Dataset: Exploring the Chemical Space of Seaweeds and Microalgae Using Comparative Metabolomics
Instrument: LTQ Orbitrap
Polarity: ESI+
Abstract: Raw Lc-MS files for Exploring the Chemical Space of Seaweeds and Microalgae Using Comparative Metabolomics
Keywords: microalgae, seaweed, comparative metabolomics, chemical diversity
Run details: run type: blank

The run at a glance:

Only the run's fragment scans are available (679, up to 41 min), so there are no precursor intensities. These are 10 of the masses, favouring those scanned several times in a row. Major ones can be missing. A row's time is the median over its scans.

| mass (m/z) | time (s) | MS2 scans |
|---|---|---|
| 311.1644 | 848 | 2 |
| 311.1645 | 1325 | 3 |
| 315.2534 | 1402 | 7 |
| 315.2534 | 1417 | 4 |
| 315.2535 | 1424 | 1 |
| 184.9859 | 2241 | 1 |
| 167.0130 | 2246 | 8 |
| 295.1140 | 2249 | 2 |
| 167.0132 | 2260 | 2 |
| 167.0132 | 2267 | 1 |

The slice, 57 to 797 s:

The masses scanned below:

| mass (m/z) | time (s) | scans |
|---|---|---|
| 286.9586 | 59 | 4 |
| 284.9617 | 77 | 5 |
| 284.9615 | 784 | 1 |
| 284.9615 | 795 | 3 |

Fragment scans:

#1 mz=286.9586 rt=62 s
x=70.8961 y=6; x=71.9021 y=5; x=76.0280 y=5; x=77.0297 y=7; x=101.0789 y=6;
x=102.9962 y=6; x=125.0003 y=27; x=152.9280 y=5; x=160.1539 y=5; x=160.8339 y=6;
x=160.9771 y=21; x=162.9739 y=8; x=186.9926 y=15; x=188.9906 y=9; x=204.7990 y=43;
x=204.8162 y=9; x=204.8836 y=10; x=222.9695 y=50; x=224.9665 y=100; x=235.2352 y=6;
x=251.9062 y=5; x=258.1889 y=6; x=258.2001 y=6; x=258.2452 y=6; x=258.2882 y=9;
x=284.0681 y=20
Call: Reads as inorganic or metal-containing ion.

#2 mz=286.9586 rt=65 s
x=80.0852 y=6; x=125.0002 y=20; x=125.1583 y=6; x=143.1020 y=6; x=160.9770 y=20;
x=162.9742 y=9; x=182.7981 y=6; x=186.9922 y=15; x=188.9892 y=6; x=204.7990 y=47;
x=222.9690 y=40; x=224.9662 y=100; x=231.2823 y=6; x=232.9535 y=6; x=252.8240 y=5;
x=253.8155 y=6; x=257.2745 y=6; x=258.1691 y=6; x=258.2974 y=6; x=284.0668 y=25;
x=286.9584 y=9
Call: Reads as inorganic or metal-containing ion.

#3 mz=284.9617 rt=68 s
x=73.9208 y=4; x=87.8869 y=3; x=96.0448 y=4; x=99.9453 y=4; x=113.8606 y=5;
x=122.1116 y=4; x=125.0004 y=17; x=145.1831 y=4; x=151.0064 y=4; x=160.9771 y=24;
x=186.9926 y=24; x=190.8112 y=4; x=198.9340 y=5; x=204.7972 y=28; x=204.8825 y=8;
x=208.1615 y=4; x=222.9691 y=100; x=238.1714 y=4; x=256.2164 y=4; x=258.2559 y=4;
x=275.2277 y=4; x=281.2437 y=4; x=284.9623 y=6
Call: Ion formula C6H13Cl3O4P+; adduct and structure open. A better scan would help confirm this.

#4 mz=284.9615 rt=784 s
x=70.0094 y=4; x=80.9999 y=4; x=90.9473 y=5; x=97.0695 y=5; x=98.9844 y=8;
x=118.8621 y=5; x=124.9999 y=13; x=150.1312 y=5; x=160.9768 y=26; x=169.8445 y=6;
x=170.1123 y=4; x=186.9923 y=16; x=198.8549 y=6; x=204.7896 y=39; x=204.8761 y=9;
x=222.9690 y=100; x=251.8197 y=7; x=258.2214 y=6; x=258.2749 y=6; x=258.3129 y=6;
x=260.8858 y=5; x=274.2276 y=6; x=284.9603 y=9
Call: Ion formula C6H13Cl3O4P+; adduct and structure open. A better scan would help confirm this.

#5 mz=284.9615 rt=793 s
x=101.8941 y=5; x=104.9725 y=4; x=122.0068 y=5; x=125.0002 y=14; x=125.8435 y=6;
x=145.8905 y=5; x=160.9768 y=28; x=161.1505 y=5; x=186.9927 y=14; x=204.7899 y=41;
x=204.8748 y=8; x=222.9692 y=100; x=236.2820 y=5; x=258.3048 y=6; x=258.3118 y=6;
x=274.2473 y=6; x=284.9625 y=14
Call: Ion formula C6H13Cl3O4P+; adduct and structure open. A better scan would help confirm this.

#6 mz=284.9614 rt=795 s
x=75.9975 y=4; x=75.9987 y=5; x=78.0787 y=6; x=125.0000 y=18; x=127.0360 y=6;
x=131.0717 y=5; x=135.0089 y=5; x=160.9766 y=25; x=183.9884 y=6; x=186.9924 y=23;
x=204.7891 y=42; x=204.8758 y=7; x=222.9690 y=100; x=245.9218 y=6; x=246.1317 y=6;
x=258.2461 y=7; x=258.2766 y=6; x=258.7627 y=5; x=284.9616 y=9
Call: Ion formula C6H13Cl3O4P+; adduct and structure open. A better scan would help confirm this.

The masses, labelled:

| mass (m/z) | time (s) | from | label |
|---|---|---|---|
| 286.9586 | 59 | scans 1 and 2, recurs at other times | probably an inorganic or metal-containing ion (perhaps background, or a peak's tail) |
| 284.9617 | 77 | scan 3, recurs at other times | probably C6H13Cl3O4P+ (perhaps background, or a peak's tail) |
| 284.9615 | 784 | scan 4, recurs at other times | probably C6H13Cl3O4P+ (perhaps background, or a peak's tail) |
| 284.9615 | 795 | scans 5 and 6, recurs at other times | probably C6H13Cl3O4P+ (perhaps background, or a peak's tail) |